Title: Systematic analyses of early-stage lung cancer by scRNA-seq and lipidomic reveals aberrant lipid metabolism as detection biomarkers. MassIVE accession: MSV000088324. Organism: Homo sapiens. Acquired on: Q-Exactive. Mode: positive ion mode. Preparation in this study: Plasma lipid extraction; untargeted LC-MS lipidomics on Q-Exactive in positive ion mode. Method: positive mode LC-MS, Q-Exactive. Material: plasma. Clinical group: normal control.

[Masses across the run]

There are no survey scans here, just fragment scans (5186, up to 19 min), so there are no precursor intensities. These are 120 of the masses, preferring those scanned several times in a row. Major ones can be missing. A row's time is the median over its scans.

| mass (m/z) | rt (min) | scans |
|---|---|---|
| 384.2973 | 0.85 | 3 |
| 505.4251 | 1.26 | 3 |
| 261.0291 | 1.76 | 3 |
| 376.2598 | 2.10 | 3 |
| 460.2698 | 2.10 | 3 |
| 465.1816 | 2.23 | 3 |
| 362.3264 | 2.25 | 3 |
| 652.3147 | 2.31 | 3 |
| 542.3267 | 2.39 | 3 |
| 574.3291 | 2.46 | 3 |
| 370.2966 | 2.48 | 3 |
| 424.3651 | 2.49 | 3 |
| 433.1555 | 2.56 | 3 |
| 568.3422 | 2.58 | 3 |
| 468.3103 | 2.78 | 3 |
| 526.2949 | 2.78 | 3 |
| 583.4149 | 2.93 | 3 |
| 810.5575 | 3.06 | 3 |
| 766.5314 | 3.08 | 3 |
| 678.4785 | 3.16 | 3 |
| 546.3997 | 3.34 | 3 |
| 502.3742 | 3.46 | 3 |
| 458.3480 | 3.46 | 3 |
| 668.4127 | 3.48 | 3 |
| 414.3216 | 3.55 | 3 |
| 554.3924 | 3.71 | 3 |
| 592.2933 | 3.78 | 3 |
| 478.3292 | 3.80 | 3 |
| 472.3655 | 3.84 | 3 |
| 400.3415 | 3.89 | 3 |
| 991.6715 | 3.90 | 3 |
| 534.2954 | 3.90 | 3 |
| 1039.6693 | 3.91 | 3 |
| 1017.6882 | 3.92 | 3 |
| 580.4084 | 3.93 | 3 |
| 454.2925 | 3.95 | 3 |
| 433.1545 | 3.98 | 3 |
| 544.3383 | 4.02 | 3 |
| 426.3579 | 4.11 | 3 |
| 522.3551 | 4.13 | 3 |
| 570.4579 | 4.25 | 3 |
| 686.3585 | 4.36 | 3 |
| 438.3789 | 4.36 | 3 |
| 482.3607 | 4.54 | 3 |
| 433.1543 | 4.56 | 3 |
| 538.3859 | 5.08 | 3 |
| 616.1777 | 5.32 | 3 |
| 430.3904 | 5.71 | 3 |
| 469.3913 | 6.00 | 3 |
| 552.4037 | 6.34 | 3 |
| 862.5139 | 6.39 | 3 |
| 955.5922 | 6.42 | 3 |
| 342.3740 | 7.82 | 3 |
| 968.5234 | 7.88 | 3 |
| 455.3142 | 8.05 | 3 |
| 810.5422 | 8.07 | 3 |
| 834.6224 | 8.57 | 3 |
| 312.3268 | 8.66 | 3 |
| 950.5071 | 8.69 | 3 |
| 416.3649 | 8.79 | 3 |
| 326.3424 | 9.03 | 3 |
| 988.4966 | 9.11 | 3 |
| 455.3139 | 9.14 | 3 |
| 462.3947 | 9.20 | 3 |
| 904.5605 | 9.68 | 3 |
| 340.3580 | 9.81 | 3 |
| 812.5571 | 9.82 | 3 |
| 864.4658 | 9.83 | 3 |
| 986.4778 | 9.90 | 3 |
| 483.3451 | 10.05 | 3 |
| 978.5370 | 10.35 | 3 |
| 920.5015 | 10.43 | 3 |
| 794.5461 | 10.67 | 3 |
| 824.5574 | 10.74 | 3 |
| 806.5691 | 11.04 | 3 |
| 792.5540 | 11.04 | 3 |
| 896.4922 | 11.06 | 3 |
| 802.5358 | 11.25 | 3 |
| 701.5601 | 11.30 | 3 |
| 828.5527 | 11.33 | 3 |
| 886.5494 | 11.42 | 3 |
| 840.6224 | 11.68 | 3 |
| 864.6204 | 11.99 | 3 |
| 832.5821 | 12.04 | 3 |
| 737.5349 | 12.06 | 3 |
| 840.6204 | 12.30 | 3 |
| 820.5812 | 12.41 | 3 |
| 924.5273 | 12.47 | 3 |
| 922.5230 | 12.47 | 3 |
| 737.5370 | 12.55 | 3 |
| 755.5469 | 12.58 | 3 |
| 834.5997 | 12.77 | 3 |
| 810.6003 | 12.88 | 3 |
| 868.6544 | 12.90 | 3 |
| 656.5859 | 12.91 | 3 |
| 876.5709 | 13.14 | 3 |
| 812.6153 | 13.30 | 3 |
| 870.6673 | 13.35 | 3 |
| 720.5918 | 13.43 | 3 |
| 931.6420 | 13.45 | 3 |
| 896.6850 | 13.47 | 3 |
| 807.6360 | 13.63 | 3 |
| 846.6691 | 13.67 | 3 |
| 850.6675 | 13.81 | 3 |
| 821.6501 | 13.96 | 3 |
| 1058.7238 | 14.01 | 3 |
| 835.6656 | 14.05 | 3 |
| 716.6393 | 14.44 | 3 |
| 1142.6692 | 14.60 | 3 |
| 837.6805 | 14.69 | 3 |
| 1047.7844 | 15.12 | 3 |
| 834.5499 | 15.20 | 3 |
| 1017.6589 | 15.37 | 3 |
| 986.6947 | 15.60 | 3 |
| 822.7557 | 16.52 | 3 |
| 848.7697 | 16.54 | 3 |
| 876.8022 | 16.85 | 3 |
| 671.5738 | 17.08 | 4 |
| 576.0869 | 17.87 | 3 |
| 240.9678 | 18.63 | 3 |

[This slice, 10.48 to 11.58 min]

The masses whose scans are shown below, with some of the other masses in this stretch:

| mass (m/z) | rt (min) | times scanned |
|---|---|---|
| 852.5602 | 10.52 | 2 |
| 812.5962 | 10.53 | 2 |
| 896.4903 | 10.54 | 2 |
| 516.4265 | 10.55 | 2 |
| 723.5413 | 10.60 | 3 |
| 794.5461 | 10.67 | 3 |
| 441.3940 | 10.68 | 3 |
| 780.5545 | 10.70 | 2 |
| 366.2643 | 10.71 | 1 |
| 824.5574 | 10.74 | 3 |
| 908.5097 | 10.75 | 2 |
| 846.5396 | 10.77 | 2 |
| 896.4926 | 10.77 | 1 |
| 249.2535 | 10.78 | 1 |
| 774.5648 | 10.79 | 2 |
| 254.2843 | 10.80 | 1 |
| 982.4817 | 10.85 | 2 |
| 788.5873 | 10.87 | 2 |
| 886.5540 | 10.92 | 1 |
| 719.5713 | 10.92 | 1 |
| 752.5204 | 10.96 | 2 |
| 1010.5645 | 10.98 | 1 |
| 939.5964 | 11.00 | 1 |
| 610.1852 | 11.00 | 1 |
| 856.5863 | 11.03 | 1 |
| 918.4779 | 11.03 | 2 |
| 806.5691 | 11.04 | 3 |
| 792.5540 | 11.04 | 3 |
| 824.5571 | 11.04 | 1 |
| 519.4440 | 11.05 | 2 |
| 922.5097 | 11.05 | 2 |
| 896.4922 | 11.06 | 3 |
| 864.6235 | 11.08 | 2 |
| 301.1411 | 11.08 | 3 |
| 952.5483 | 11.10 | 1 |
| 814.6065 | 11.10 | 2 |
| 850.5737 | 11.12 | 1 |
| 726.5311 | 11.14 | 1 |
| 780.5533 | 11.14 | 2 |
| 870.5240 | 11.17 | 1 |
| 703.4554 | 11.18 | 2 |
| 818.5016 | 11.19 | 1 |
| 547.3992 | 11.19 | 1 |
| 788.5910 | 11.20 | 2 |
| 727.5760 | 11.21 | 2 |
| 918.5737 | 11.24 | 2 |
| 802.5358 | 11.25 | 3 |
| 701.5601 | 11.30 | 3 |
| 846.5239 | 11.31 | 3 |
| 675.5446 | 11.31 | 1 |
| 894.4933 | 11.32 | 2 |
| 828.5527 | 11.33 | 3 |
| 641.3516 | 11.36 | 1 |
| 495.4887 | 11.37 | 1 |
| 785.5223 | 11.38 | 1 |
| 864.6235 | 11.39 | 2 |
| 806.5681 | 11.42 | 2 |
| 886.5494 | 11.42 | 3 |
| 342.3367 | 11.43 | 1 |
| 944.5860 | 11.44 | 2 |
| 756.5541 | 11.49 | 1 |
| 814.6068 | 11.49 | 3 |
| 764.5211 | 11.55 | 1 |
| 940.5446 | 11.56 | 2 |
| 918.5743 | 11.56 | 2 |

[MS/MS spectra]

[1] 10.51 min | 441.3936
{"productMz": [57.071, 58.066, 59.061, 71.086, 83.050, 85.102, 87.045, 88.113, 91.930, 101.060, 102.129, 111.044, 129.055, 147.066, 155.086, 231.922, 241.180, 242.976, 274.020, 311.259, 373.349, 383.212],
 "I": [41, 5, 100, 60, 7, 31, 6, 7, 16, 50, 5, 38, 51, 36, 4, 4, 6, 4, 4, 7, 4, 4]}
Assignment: Peaks explained: 129.055 C6H9O3+, 71.086 C5H11+. Likely formula C27H52O4 ([M+H]+, ion C27H53O4+).
Chance of each structure for C27H52O4 [M+H]+: 0.14 CCCCCCCCCCCCCOC(=O)CCCCC(=O)OCCCCCCCC (in silico); 0.86 not listed

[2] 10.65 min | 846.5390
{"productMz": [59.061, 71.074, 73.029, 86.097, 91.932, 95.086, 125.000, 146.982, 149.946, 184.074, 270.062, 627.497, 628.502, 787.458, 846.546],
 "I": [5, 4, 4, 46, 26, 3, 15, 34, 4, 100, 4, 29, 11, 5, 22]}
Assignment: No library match. No formula scored well. Low-mass fragments fit 86.097 C5H12N+, 59.061 C2H7N2+.

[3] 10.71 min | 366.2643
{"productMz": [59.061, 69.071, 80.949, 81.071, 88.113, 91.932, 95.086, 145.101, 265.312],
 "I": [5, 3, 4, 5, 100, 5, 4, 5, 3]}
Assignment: Peaks explained: 88.113 C5H14N+, 81.071 C6H9+. Ion formula probably C21H36NO4+.

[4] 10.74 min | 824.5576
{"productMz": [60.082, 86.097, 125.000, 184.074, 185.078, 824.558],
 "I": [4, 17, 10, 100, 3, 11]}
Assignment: Probably PC 36:2, C44H84NO8P, as [M+K]+. Another ion of the same compound would help confirm this.

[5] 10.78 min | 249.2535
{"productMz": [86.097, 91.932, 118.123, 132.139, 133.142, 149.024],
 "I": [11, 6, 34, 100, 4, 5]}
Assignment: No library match. No formula scored well. Low-mass fragments fit 132.139 C7H18NO+, 118.123 C6H16NO+.

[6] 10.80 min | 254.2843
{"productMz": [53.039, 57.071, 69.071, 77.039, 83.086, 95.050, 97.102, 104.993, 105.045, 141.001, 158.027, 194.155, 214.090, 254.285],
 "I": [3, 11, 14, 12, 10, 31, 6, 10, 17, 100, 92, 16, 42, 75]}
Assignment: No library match. No formula scored well. Low-mass fragments fit 97.102 C7H13+, 83.086 C6H11+, 69.071 C5H9+, 57.071 C4H9+.

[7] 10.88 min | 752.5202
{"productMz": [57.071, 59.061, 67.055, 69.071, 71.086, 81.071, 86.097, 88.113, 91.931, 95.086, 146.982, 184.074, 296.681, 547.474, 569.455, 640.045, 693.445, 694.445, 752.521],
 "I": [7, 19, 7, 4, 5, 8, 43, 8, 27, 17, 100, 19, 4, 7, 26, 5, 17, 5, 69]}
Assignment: Fragments: 146.982 C2H5NaO4P+, 86.097 C5H12N+. Likely formula C40H76NO8P ([M+Na]+, ion C40H76NNaO8P+). Class: Glycerophospholipids.

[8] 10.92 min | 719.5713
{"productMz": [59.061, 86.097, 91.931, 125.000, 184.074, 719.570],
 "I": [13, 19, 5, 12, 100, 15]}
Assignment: Assigned ions: 184.074 C5H15NO4P+, 86.097 C5H12N+, 59.061 C2H7N2+. Likely formula C39H79N2O7P ([M+H]+, ion C39H80N2O7P+).

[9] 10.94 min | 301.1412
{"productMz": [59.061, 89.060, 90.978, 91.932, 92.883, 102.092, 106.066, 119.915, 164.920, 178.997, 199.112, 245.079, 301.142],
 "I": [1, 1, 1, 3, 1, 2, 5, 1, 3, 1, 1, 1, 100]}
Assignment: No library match. No formula scored well. Mass differences fit C4H8 to 245.079. Low-mass fragments fit 106.066 C7H8N+, 89.060 C4H9O2+, 59.061 C2H7N2+. Often a marker: 89.060 (polyethylene glycol unit); isomers are possible.

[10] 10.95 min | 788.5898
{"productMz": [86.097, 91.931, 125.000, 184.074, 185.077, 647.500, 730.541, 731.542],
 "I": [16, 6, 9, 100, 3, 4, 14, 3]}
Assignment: Assigned product ions: 730.541 C40H77NO8P+, 647.500 C36H72O7P+, 125.000 C2H6O4P+, 86.097 C5H12N+. Ion formula probably C42H83N3O8P+.

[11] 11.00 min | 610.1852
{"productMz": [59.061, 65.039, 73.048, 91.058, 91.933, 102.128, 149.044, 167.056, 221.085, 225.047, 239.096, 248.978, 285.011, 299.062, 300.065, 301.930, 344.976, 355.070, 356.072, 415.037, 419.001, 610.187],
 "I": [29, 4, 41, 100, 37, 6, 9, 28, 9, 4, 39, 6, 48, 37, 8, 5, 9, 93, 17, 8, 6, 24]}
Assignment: Likely siloxane background ion.

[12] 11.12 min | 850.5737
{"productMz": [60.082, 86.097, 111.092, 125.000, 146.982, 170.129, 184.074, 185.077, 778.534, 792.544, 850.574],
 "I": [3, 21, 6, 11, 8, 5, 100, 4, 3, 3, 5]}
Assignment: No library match. No formula scored well. Low-mass fragments fit 111.092 C6H11N2+, 86.097 C5H12N+.

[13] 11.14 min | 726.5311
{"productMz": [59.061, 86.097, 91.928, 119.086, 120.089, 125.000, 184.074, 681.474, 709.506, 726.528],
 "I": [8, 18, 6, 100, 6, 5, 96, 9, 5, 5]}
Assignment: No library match. No formula scored well. Low-mass fragments fit 119.086 C9H11+, 86.097 C5H12N+, 59.061 C2H7N2+.

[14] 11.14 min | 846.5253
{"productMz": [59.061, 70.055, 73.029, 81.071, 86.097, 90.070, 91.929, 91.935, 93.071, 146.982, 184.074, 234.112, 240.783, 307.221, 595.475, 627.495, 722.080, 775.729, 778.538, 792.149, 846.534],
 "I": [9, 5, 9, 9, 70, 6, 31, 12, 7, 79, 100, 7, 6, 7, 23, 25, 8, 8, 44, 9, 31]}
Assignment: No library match. No formula scored well. Low-mass fragments fit 93.071 C7H9+, 86.097 C5H12N+, 81.071 C6H9+, 73.029 C3H5O2+, 59.061 C2H7N2+.

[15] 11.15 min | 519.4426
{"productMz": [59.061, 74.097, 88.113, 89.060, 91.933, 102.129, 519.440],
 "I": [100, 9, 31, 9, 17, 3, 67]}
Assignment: Ion formula C31H60NaO4+; adduct and structure open. Another ion of the same compound would help confirm this. Some main peaks are unassigned, so the spectrum may be mixed.

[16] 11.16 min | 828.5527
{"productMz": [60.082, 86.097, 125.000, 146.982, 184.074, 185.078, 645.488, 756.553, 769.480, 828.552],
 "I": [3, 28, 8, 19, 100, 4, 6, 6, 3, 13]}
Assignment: Ion formula probably C46H80NNaO8P+.

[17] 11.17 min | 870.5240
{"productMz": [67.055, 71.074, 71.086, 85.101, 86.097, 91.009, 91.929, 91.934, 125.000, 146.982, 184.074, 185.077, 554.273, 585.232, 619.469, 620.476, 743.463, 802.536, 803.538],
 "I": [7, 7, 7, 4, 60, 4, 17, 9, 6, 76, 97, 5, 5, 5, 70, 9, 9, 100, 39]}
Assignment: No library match. No formula scored well. Low-mass fragments fit 86.097 C5H12N+, 71.086 C5H11+, 67.055 C5H7+.

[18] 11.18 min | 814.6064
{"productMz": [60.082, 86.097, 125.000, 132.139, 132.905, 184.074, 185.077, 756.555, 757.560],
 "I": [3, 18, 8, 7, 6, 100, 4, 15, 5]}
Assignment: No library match. No formula scored well. Low-mass fragments fit 132.139 C7H18NO+, 86.097 C5H12N+.

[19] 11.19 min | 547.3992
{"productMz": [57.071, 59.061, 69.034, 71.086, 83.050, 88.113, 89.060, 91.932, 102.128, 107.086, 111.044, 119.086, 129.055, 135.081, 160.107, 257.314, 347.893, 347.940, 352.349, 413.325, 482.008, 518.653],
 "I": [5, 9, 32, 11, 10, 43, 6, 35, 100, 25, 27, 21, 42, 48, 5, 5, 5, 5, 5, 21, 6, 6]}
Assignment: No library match. No formula scored well. Low-mass fragments fit 119.086 C9H11+, 107.086 C8H11+, 102.128 C6H16N+, 88.113 C5H14N+, 71.086 C5H11+.

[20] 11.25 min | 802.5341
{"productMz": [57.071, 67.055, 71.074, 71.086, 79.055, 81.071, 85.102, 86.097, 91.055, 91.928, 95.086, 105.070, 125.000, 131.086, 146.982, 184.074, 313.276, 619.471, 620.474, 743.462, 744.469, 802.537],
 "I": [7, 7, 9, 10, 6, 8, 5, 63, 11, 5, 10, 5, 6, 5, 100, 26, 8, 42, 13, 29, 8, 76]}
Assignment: Peaks explained: 146.982 C2H5NaO4P+, 86.097 C5H12N+. Ion formula C44H78NNaO8P+; adduct and structure open.

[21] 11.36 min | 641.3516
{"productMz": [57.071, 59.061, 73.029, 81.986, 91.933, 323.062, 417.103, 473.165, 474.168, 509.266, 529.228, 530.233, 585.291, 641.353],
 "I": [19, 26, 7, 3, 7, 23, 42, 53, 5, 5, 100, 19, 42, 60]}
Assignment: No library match. No formula scored well. Mass differences fit C4H8 to 585.291. Low-mass fragments fit 73.029 C3H5O2+, 59.061 C2H7N2+, 57.071 C4H9+.

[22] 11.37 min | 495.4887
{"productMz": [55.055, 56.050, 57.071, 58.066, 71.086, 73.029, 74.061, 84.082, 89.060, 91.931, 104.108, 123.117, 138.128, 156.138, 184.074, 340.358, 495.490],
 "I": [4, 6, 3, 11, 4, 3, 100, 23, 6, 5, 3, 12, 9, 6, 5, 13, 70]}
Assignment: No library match. Candidate ion formulas, none certain: C31H63N2O2+ 0.29. Low-mass fragments fit 123.117 C9H15+, 84.082 C5H10N+, 74.061 C3H8NO+, 58.066 C3H8N+, 56.050 C3H6N+. Often a marker: 84.082 (lysine or pipecolate immonium); isomers are possible.

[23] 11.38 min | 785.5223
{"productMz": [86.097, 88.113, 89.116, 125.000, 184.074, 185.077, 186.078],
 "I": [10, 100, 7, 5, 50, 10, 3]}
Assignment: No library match. No formula scored well. Low-mass fragments fit 88.113 C5H14N+, 86.097 C5H12N+.

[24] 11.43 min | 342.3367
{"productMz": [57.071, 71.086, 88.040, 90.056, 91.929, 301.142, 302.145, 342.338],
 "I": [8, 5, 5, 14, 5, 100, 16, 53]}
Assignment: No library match. No formula scored well. Low-mass fragments fit 90.056 C3H8NO2+, 57.071 C4H9+.

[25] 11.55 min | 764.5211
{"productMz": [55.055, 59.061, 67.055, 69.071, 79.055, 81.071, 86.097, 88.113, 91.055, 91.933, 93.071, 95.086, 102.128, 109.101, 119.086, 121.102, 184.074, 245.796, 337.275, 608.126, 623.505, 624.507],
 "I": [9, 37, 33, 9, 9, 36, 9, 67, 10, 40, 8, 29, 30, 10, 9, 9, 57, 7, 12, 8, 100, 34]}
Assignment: Peaks explained: 184.074 C5H15NO4P+, 88.113 C5H14N+, 81.071 C6H9+. Ion formula probably C43H75NO8P+. Class: Glycerophospholipids.

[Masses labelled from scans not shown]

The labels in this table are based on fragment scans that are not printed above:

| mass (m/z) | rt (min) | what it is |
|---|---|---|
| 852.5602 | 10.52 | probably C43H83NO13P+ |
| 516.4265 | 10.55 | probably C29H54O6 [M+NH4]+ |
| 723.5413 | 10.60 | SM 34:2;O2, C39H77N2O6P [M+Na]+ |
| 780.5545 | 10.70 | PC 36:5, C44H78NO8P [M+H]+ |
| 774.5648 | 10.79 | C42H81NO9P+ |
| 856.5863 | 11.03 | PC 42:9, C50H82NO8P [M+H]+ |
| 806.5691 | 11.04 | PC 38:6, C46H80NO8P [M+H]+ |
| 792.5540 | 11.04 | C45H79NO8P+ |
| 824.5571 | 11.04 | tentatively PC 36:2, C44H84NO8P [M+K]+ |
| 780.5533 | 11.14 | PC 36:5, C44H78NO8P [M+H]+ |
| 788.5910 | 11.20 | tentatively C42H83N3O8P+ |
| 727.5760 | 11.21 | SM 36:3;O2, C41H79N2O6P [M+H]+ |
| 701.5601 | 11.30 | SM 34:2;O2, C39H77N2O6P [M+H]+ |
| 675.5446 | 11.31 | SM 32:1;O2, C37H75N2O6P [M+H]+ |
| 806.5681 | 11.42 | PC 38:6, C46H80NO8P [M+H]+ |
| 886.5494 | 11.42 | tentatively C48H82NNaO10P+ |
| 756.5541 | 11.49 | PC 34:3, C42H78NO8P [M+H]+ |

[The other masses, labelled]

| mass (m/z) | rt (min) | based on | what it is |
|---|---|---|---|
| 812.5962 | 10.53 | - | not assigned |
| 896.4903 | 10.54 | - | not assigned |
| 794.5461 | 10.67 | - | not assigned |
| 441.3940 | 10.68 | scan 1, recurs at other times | probably C27H52O4 [M+H]+ (perhaps background, or a peak's tail) |
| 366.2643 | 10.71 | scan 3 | tentatively C21H36NO4+ |
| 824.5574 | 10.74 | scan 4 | likely PC 36:2, C44H84NO8P [M+K]+ |
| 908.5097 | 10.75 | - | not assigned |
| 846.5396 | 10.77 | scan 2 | not assigned |
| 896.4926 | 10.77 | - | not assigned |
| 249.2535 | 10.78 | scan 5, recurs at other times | not assigned (perhaps background, or a peak's tail) |
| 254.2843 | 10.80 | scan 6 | not assigned |
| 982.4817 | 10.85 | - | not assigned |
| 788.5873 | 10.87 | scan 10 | tentatively C42H83N3O8P+ |
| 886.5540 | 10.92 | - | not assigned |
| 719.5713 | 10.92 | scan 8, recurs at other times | probably C39H79N2O7P [M+H]+ (perhaps background, or a peak's tail) |
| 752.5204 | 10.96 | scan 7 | probably C40H76NO8P [M+Na]+ |
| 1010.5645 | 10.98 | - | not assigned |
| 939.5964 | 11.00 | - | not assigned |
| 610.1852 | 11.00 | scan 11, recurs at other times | probably a siloxane background ion (perhaps background, or a peak's tail) |
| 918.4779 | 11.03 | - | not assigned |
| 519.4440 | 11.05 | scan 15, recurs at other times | probably C31H60NaO4+ (the spectrum may be mixed) (perhaps background, or a peak's tail) |
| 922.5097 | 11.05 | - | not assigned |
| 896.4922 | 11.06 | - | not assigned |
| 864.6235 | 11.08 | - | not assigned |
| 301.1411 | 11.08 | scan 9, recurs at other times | not assigned (perhaps background, or a peak's tail) |
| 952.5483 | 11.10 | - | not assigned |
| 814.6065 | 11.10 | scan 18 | not assigned |
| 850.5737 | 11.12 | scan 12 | not assigned |
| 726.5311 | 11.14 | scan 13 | not assigned |
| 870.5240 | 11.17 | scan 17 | not assigned |
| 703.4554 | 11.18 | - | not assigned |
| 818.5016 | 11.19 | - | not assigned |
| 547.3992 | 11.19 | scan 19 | not assigned |
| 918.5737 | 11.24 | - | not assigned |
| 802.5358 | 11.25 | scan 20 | C44H78NNaO8P+ |
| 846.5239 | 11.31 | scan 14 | not assigned |
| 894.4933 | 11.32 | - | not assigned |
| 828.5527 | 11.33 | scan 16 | tentatively C46H80NNaO8P+ |
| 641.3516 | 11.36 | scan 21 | not assigned |
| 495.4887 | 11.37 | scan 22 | not assigned |
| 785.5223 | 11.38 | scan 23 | not assigned |
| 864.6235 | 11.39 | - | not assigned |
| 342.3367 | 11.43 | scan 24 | not assigned |
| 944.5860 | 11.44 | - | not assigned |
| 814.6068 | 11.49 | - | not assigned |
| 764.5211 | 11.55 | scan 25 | tentatively C43H75NO8P+ |
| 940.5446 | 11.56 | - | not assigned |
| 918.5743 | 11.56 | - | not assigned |